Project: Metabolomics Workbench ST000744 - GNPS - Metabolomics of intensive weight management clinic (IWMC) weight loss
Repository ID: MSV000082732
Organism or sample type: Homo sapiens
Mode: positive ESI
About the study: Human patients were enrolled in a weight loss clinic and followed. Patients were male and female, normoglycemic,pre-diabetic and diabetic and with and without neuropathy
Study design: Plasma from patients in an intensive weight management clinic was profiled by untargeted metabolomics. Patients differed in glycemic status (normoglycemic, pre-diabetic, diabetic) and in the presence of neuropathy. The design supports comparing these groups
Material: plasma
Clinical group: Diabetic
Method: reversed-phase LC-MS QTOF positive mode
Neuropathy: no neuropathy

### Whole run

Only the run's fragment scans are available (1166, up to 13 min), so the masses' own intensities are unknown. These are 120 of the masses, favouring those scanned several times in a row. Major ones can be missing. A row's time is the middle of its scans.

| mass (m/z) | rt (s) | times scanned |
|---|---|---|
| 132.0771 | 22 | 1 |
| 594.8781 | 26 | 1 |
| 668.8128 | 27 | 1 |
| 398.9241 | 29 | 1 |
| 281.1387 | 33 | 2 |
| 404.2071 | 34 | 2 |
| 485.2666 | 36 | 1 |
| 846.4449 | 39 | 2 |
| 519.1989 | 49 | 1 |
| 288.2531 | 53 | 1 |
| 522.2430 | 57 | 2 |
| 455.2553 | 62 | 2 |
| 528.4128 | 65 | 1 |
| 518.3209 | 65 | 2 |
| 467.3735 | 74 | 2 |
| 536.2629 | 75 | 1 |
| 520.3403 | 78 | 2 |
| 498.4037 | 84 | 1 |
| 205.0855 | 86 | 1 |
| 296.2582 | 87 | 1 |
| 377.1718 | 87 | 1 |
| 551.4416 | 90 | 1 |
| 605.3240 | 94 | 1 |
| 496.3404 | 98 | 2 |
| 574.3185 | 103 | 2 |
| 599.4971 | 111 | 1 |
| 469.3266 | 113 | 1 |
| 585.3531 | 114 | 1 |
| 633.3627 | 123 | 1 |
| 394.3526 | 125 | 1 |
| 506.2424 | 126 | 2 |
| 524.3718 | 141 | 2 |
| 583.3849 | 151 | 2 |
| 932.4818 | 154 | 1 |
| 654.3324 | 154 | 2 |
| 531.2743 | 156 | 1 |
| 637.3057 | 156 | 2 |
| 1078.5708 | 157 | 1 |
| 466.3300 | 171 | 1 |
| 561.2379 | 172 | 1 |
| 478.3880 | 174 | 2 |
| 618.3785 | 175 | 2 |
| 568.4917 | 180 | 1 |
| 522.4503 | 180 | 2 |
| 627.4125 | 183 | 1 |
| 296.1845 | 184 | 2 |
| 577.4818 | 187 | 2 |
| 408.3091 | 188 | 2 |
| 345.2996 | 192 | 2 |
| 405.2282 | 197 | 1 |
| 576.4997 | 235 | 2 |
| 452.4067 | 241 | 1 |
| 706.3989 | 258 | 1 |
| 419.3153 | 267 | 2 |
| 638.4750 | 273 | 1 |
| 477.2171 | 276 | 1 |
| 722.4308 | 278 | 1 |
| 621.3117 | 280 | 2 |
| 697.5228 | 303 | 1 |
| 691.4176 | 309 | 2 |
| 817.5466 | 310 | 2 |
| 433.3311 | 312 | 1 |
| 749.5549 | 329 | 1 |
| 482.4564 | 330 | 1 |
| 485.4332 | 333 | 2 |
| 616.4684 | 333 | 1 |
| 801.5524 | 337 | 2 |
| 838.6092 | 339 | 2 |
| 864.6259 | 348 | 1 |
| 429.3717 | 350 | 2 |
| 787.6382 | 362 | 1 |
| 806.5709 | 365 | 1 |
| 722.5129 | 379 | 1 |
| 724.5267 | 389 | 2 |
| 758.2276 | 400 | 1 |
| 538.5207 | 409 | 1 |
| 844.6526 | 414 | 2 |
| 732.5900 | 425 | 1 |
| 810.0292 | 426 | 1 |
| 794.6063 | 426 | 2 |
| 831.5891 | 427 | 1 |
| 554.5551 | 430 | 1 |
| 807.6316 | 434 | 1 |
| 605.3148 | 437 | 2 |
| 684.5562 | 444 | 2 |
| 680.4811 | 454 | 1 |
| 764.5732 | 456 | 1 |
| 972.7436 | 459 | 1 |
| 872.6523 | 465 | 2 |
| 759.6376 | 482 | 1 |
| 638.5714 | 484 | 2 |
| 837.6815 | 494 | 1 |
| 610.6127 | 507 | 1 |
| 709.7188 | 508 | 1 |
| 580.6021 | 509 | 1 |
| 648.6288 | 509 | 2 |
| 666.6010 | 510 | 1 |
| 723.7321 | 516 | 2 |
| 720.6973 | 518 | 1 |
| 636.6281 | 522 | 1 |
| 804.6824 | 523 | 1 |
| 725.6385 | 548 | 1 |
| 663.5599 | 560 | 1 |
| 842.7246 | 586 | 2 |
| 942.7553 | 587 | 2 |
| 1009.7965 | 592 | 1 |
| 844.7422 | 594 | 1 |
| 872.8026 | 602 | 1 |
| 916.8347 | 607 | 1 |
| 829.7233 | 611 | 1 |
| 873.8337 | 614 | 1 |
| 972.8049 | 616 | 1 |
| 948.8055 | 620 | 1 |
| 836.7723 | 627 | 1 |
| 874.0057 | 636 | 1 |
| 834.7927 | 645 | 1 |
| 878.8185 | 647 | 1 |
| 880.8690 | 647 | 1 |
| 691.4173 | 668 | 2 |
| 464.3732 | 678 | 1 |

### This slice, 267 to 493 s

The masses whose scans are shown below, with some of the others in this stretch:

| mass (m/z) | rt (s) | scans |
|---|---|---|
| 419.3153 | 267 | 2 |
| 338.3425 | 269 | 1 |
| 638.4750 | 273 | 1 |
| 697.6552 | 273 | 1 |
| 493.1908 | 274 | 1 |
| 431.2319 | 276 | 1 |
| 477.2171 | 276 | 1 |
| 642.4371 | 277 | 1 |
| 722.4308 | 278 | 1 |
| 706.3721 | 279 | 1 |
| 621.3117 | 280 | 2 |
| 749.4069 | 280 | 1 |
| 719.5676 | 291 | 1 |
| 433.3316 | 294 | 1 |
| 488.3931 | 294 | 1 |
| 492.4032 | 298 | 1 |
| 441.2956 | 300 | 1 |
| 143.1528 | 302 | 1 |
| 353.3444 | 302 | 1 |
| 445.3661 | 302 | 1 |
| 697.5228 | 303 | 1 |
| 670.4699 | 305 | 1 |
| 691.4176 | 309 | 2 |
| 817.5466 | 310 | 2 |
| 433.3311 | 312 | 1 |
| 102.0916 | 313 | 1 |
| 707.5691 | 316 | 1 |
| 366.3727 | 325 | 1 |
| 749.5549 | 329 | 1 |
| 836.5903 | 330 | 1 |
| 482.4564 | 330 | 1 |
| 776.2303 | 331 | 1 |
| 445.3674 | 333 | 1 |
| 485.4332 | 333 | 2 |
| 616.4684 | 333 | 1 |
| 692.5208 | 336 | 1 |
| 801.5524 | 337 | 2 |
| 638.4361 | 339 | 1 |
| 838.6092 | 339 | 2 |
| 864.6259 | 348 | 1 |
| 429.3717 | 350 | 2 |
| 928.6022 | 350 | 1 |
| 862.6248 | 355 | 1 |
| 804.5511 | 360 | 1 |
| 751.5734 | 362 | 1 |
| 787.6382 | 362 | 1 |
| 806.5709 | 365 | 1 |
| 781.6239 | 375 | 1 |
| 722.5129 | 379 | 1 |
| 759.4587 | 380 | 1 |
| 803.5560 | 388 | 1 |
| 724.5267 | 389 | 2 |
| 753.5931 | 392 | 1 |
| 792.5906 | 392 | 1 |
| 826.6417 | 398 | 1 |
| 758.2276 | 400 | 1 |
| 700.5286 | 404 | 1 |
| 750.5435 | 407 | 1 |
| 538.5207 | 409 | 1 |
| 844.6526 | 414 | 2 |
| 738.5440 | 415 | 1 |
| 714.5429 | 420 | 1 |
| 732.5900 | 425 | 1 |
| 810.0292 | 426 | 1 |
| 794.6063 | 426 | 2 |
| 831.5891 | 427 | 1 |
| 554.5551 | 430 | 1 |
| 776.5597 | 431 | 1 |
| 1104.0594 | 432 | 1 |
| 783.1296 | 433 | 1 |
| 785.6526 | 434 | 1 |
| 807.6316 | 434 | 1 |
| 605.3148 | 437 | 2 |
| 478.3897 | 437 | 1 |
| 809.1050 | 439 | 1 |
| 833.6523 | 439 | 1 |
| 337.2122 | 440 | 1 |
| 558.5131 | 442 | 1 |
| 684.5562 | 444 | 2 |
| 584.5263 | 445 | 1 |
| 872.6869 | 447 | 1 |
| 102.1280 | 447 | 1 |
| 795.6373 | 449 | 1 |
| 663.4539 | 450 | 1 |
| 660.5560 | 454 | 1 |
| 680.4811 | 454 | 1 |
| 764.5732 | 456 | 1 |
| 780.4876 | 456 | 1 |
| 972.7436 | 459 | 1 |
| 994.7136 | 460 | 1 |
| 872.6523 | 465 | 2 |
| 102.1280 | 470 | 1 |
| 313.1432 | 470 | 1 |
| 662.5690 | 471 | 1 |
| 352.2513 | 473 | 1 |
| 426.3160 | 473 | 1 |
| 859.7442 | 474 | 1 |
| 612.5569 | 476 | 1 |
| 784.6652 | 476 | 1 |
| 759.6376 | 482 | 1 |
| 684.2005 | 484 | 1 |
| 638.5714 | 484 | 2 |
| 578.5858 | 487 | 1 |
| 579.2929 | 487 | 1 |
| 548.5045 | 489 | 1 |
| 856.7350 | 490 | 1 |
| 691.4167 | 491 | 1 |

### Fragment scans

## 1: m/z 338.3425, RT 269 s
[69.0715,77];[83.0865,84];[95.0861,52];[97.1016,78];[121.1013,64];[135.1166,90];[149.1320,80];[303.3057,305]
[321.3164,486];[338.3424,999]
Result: FA 22:1 amide, C22H43NO, [M+H]+ (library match). (fatty acid amide).
Fragment ions:
- 83.0865 C6H11+
- 95.0861 C7H11+
- 97.1016 C7H13+
- 121.1013 C9H13+
- 135.1166 C10H15+
- 149.1320 C11H17+
- 303.3057 C22H39+ loss of H2O + NH3
- 321.3164 C22H41O+ loss of NH3
- 338.3424 C22H44NO+ precursor

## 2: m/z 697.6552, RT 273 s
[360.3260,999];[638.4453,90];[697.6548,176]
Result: Comes out with scan 1, and together they fit one molecule, C22H43NO, as [M+H]+ there and [2M+Na]+ here. The ion is then C44H86N2NaO2+.

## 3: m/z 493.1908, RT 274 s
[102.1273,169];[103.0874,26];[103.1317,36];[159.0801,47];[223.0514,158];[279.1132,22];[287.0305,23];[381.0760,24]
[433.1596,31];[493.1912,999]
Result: By mass alone: 103.0874 C4H11N2O+, 102.1273 C6H16N+.

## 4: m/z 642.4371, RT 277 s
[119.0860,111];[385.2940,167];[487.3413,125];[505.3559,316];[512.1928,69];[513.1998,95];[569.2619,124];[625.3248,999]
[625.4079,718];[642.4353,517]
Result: Neutral losses: NH3 to 625.4079. By mass alone: 119.0860 C9H11+.

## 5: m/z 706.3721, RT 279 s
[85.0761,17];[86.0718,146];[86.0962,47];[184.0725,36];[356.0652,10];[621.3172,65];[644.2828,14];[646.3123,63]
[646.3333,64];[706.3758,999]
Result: By mass alone: 86.0962 C5H12N+, 85.0761 C4H9N2+.

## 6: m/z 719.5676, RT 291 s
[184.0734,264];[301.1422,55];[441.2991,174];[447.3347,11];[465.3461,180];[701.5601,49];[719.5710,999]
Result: Tentative formulas, best first: C39H80N2O7P+ 0.50.

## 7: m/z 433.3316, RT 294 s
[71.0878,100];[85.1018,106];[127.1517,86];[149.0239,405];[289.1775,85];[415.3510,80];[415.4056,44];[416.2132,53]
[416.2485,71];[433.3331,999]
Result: Likely formula C27H44O4 ([M+H]+, ion C27H45O4+).

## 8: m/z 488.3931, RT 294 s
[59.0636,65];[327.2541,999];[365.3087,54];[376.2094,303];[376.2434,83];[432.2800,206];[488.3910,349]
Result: Best ion formula, uncertain: C27H54NO6+.
Fragment ions:
- 327.2541 C19H35O4+
- 488.3910 C27H54NO6+ precursor

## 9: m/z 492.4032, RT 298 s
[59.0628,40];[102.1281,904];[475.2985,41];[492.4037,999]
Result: Best ion formula, uncertain: C30H54NO4+. (p = 0.81)

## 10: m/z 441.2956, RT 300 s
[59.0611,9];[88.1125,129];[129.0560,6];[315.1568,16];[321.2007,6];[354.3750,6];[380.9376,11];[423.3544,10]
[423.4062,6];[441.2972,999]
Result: Tentative formulas, best first: C23H41N2O6+ 0.11. By mass alone: 88.1125 C5H14N+, 59.0611 C2H7N2+.

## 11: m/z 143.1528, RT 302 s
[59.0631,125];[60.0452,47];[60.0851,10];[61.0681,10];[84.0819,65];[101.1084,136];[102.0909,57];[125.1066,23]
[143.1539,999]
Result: Unassigned.

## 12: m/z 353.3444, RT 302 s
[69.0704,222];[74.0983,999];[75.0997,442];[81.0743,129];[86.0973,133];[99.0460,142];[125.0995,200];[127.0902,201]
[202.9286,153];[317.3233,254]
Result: Neutral losses: 2 H2O to 317.3233. By mass alone: 86.0973 C5H12N+, 69.0704 C5H9+.

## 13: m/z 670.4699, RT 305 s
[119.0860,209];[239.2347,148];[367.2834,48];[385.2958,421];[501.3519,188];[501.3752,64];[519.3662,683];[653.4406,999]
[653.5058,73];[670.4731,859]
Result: Neutral losses: NH3 to 653.4406. By mass alone: 119.0860 C9H11+.

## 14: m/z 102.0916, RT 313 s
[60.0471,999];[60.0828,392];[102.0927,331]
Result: Best ion formula, uncertain: C5H12NO+.

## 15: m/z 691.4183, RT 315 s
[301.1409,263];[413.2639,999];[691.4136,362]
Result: Best ion formula, uncertain: C40H60NaO8+. A better scan would help confirm this. (p = 0.73).
Fragment ions:
- 301.1409 C16H22NaO4+
- 413.2639 C24H38NaO4+
- 691.4136 C40H60NaO8+ precursor

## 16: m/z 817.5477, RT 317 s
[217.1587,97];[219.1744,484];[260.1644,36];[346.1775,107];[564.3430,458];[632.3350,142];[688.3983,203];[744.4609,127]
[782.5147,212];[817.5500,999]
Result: Likely formula C48H69N3O7 ([M+NH4]+, ion C48H73N4O7+). (p = 0.74).
Possible structures for C48H69N3O7 [M+NH4]+ (probability):
- 0.12 CC(C)(C)c1cc(Cn2c(=O)n(Cc3cc(C(C)(C)C)c(O)c(C(C)(C)C)c3)c(=O)n(C(O)c3cc(C(C)(C)C)c(O)c(C(C)(C)C)c3)c2=O)cc(C(C)(C)C)c1O (in silico)
- 0.04 CC(C)(C)c1cc(Cn2c(=O)n(Cc3cc(C(C)(C)C)c(O)c(C(C)(C)C)c3)c(=O)n(Cc3cc(C(C)(C)C)c(O)c(C(C)(C)CO)c3)c2=O)cc(C(C)(C)C)c1O (in silico)
- 0.84 something else
Fragment ions:
- 217.1587 C15H21O+
- 219.1744 C15H23O+
- 260.1644 C16H22NO2+
- 346.1775 C18H24N3O4+
- 564.3430 C33H46N3O5+
- 632.3350 C36H46N3O7+
- 688.3983 C40H54N3O7+
- 744.4609 C44H62N3O7+ loss of C4H11N
- 782.5147 C48H68N3O6+ loss of H2O + NH3
- 817.5500 C48H73N4O7+ precursor

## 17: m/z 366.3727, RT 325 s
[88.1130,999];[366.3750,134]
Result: [M+H]+ of C24H47NO; a weak lead is N-pentylnonadec-9-enamide, CCCCCCCCCC=CCCCCCCCC(=O)NCCCCC or something close to it. (p = 0.51).
Possible structures for C24H47NO [M+H]+ (probability):
- 0.16 N-pentylnonadec-9-enamide, CCCCCCCCCC=CCCCCCCCC(=O)NCCCCC
- 0.84 something else
Fragment ions:
- 88.1130 C5H14N+
- 366.3750 C24H48NO+ precursor

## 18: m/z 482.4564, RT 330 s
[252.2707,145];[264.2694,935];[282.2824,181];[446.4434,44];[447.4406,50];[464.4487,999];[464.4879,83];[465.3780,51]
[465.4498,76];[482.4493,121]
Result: A weak lead: Cer 30:1;O2, C30H59NO3, [M+H]+. (p = 0.61).
Fragment ions:
- 264.2694 C18H34N+
- 464.4487 C30H58NO2+ loss of H2O

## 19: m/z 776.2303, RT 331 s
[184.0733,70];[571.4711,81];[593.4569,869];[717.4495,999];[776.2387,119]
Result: Likely siloxane background ion. A better scan would help confirm this. (p = 0.93)

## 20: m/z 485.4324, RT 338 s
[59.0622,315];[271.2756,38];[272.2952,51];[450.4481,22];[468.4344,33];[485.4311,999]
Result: Ion formula C28H57N2O4+; adduct and structure open. This ion alone may not settle the call.

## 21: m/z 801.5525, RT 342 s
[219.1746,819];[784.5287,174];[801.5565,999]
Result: Tentatively Irganox 3114, CC(C)(C)c1cc(Cn2c(=O)n(Cc3cc(C(C)(C)C)c(O)c(C(C)(C)C)c3)c(=O)n(Cc3cc(C(C)(C)C)c(O)c(C(C)(C)C)c3)c2=O)cc(C(C)(C)C)c1O (C48H69N3O6, [M+NH4]+). (p = 0.65). Likely class: Benzene and substituted derivatives.
Possible structures for C48H69N3O6 [M+NH4]+ (probability):
- 0.65 Irganox 3114, CC(C)(C)c1cc(Cn2c(=O)n(Cc3cc(C(C)(C)C)c(O)c(C(C)(C)C)c3)c(=O)n(Cc3cc(C(C)(C)C)c(O)c(C(C)(C)C)c3)c2=O)cc(C(C)(C)C)c1O
- 0.35 something else
Fragment ions:
- 219.1746 C15H23O+
- 784.5287 C48H70N3O6+ loss of NH3
- 801.5565 C48H73N4O6+ precursor

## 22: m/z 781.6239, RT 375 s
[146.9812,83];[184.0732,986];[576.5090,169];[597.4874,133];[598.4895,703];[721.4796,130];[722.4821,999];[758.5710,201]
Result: Ion formula C45H86N2O6P+; adduct and structure open.

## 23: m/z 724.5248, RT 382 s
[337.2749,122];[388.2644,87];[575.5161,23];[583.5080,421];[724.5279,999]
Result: A weak lead: PE O-36:5, C41H74NO7P, [M+H]+. (p = 0.59).
Fragment ions:
- 337.2749 C21H37O3+
- 388.2644 C27H34NO+
- 583.5080 C39H67O3+
- 724.5279 C41H75NO7P+ precursor

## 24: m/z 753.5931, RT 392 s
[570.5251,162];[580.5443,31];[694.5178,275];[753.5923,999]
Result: Likely formula C41H83N2O6P ([M+Na]+, ion C41H83N2NaO6P+). (p = 0.86). Likely class: Sphingolipids.
Fragment ions:
- 694.5178 C38H74NNaO6P+ loss of C3H9N
- 753.5923 C41H83N2NaO6P+ precursor

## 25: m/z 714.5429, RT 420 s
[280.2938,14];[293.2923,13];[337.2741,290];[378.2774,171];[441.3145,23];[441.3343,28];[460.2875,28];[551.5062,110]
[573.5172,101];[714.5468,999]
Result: Best ion formula, uncertain: C40H77NO7P+.
Fragment ions:
- 337.2741 C21H37O3+
- 441.3145 C25H46O4P+
- 441.3343 C22H50O6P+
- 714.5468 C40H77NO7P+ precursor

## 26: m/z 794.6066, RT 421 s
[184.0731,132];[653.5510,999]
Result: A weak lead: PC O-38:5, C46H84NO7P, [M+H]+. (p = 0.50).
Fragment ions:
- 184.0731 C5H15NO4P+

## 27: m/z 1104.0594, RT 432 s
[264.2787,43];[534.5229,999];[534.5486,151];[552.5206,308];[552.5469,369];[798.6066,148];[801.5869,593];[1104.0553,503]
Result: Best ion formula, uncertain: C70H139N2O6+. A better scan would help confirm this. Much of the strong signal is not assigned to this ion.

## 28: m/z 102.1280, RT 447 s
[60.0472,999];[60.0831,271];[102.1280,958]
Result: Best ion formula, uncertain: C6H16N+. Much of the strong signal is not assigned to this ion.

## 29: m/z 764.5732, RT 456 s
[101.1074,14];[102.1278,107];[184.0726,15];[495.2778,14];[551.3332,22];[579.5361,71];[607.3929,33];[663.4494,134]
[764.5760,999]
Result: By mass alone: 102.1278 C6H16N+, 101.1074 C5H13N2+.

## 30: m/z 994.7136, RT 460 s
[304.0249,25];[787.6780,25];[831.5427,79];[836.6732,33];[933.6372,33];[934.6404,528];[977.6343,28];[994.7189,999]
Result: A weak lead: Hex2Cer 42:2;O2, C54H101NO13, [M+Na]+. This ion alone may not settle the call. (p = 0.54)

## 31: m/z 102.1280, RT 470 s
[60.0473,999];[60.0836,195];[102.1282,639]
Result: Best ion formula, uncertain: C6H16N+. Much of the strong signal is not assigned to this ion.

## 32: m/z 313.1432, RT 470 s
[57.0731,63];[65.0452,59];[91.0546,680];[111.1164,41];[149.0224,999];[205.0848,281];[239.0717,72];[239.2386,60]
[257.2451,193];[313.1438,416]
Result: [M+H]+ of C19H20O4; probably Benzyl butyl phthalate, CCCCOC(=O)c1ccccc1C(=O)OCc1ccccc1 or a near isomer. (p = 0.79). Likely class: Benzene and substituted derivatives.
Possible structures for C19H20O4 [M+H]+ (probability):
- 0.44 Benzyl butyl phthalate, CCCCOC(=O)c1ccccc1C(=O)OCc1ccccc1
- 0.56 something else
Fragment ions:
- 91.0546 C7H7+
- 111.1164 C8H15+
- 149.0224 C8H5O3+
- 205.0848 C12H13O3+
- 239.0717 C15H11O3+ loss of C4H10O
- 313.1438 C19H21O4+ precursor

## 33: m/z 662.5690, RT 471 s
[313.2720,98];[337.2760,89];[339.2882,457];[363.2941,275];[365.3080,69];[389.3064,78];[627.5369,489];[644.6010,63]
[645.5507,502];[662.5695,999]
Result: Ion formula C41H76NO5+; adduct and structure open. (p = 0.99). Likely class: Glycerolipids.
Fragment ions:
- 313.2720 C19H37O3+
- 339.2882 C21H39O3+
- 363.2941 C26H37N+•
- 389.3064 C25H41O3+
- 627.5369 C41H71O4+ loss of H2O + NH3
- 662.5695 C41H76NO5+ precursor

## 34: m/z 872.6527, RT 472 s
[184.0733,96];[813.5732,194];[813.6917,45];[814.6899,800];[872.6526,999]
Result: Ion formula C50H92NNaO7P+; adduct and structure open.

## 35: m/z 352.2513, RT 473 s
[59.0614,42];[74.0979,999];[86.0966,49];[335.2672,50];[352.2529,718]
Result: Ion formula C20H34NO4+; adduct and structure open. A better scan would help confirm this.

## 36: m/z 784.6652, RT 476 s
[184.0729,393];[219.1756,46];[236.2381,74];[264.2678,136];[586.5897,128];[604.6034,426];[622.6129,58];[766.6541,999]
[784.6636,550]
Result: Neutral losses: H2O to 766.6541, C6H12O6 to 604.6034.

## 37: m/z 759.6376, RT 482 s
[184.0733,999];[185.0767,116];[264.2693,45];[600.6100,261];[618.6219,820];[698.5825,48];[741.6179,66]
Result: Best ion formula, uncertain: C43H88N2O6P+. (p = 0.86).
Fragment ions:
- 184.0733 C5H15NO4P+
- 264.2693 C18H34N+
- 600.6100 C41H78NO+
- 698.5825 C41H81NO5P+ loss of C2H7NO

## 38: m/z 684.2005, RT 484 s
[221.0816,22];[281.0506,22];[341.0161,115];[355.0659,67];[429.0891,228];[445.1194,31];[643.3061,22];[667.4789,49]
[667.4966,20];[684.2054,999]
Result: Likely siloxane background ion. A better scan would help confirm this. (p = 0.92)

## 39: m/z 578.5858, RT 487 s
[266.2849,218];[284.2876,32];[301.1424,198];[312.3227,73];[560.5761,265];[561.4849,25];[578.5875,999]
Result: Likely formula C38H77NO3 ([M+H-H2O]+, ion C38H76NO2+). (p = 0.75).
Possible structures for C38H75NO2 [M+H]+ (probability):
- 0.06 N-[(E,2S,3R)-3-hydroxyoctadec-4-en-2-yl]icosanamide, CCCCCCCCCCCCCC=CC(O)C(C)NC(=O)CCCCCCCCCCCCCCCCCCC
- 0.94 something else
Fragment ions:
- 266.2849 C18H36N+
- 560.5761 C38H74NO+ loss of H2O
- 578.5875 C38H76NO2+ precursor

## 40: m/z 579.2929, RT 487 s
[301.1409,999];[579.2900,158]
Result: Best ion formula, uncertain: C32H44NaO8+. (p = 0.76).
Fragment ions:
- 301.1409 C16H22NaO4+
- 579.2900 C32H44NaO8+ precursor

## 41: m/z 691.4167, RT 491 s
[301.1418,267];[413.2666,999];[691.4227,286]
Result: Likely formula C40H60O8 ([M+Na]+, ion C40H60NaO8+). (p = 0.75)

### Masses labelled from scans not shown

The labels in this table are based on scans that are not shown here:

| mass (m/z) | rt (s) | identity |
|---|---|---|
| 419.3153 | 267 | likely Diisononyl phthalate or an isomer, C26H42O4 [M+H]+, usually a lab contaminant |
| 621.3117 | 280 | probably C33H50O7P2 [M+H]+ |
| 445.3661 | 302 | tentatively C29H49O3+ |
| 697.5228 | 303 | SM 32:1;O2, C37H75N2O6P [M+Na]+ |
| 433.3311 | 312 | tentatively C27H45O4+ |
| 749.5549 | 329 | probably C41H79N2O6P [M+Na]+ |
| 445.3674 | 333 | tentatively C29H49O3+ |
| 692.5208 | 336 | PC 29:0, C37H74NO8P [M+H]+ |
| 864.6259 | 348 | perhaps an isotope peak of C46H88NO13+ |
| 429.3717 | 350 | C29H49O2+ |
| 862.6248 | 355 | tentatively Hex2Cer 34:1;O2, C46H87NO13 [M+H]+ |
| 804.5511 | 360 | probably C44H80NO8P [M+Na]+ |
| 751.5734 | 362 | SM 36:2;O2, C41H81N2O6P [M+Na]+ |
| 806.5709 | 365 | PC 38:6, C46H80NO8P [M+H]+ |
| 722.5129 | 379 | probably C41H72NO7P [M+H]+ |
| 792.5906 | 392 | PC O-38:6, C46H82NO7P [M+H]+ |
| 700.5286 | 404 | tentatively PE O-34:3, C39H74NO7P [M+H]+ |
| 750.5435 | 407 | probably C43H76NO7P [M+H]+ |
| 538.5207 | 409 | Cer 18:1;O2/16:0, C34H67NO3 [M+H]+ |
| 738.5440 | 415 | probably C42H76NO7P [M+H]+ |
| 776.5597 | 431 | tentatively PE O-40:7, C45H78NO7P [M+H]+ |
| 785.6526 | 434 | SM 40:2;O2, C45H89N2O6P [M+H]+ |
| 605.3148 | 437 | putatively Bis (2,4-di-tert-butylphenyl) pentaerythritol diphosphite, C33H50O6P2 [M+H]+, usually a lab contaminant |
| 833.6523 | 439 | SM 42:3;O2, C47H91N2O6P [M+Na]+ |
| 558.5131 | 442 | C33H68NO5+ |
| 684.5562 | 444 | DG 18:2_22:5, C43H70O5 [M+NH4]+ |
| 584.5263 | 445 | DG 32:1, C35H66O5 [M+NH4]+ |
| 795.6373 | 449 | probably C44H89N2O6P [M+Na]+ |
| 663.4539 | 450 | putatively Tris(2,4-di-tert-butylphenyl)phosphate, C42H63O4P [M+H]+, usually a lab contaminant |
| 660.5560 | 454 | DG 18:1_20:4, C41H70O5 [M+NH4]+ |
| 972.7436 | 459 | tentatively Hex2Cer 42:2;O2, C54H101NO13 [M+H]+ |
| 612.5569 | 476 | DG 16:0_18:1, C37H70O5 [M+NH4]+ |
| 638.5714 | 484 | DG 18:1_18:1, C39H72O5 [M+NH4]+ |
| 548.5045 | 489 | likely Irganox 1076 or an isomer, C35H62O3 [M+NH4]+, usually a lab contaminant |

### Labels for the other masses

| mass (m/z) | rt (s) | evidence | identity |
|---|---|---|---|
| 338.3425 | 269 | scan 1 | putatively FA 22:1 amide, C22H43NO [M+H]+, usually a lab contaminant |
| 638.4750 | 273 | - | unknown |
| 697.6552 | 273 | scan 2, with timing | probably [2M+Na]+ of the molecule that gives 338.3425 (putatively FA 22:1 amide), usually a lab contaminant |
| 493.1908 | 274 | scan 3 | unknown |
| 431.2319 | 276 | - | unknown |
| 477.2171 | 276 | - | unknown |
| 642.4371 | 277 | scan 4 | unknown |
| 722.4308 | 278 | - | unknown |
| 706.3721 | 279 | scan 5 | unknown |
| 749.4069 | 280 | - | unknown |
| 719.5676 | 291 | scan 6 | unknown |
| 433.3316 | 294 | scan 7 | probably C27H44O4 [M+H]+ |
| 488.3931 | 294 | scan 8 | tentatively C27H54NO6+ |
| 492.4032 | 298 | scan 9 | tentatively C30H54NO4+ |
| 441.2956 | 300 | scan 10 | unknown |
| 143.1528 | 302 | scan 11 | unknown |
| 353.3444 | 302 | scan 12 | unknown |
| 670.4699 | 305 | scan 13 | unknown |
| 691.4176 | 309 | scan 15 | tentatively C40H60NaO8+ |
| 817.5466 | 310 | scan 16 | probably C48H69N3O7 [M+NH4]+ |
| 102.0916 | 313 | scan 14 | tentatively C5H12NO+ |
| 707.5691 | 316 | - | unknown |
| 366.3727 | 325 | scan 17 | tentatively N-pentylnonadec-9-enamide or an isomer, C24H47NO [M+H]+ |
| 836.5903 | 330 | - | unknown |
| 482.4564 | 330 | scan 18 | tentatively Cer 30:1;O2, C30H59NO3 [M+H]+ |
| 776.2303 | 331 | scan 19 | probably a siloxane background ion |
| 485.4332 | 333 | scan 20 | probably C28H57N2O4+ |
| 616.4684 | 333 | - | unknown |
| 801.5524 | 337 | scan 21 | tentatively Irganox 3114, C48H69N3O6 [M+NH4]+, usually a lab contaminant |
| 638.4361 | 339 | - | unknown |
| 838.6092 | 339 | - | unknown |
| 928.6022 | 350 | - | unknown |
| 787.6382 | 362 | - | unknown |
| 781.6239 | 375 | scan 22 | probably C45H86N2O6P+ |
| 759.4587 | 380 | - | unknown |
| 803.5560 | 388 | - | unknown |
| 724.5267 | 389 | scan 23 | tentatively PE O-36:5, C41H74NO7P [M+H]+ |
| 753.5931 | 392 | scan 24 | probably C41H83N2O6P [M+Na]+ |
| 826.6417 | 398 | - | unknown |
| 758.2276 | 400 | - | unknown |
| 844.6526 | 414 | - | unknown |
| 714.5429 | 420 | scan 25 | tentatively C40H77NO7P+ |
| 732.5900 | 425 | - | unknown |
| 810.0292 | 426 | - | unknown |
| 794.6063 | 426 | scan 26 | tentatively PC O-38:5, C46H84NO7P [M+H]+ |
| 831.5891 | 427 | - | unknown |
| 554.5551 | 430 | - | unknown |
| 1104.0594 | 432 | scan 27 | tentatively C70H139N2O6+ (the spectrum may be mixed) |
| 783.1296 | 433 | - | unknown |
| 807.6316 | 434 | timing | probably [M+Na]+ of the molecule that gives 785.6526 (SM 40:2;O2) |
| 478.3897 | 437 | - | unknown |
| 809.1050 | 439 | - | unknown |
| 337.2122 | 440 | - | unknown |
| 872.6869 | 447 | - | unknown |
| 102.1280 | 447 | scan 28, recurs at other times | tentatively C6H16N+ (the spectrum may be mixed) (perhaps background, or a peak's tail) |
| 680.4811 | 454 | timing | probably [M+NH4]+ of the molecule that gives 663.4539 (putatively Tris(2,4-di-tert-butylphenyl)phosphate), usually a lab contaminant |
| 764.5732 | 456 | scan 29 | unknown |
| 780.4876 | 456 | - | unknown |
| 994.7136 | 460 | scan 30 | tentatively Hex2Cer 42:2;O2, C54H101NO13 [M+Na]+ |
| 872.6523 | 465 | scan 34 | probably C50H92NNaO7P+ |
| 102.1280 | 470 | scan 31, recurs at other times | tentatively C6H16N+ (the spectrum may be mixed) (perhaps background, or a peak's tail) |
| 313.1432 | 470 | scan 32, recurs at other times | likely Benzyl butyl phthalate or an isomer, C19H20O4 [M+H]+, usually a lab contaminant (perhaps background, or a peak's tail) |
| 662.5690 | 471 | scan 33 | C41H76NO5+ |
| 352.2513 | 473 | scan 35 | probably C20H34NO4+ |
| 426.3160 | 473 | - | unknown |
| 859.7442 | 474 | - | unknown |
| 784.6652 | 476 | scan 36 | unknown |
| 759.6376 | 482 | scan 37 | tentatively C43H88N2O6P+ |
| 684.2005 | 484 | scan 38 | probably a siloxane background ion |
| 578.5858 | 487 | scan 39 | probably C38H77NO3 [M+H-H2O]+ |
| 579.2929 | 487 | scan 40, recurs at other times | tentatively C32H44NaO8+ (perhaps background, or a peak's tail) |
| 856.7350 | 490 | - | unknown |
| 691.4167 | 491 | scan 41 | probably C40H60O8 [M+Na]+ |

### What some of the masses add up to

- At 269 s, 2 masses probably come from one molecule, putatively FA 22:1 amide (C22H43NO), usually a lab contaminant: 338.3425 [M+H]+ and 697.6552 [2M+Na]+.
- At 434 s, 2 masses probably come from one molecule, SM 40:2;O2 (C45H89N2O6P): 785.6526 [M+H]+ and 807.6316 [M+Na]+.
- At 450 s, 2 masses probably come from one molecule, putatively Tris(2,4-di-tert-butylphenyl)phosphate (C42H63O4P), usually a lab contaminant: 663.4539 [M+H]+ and 680.4811 [M+NH4]+.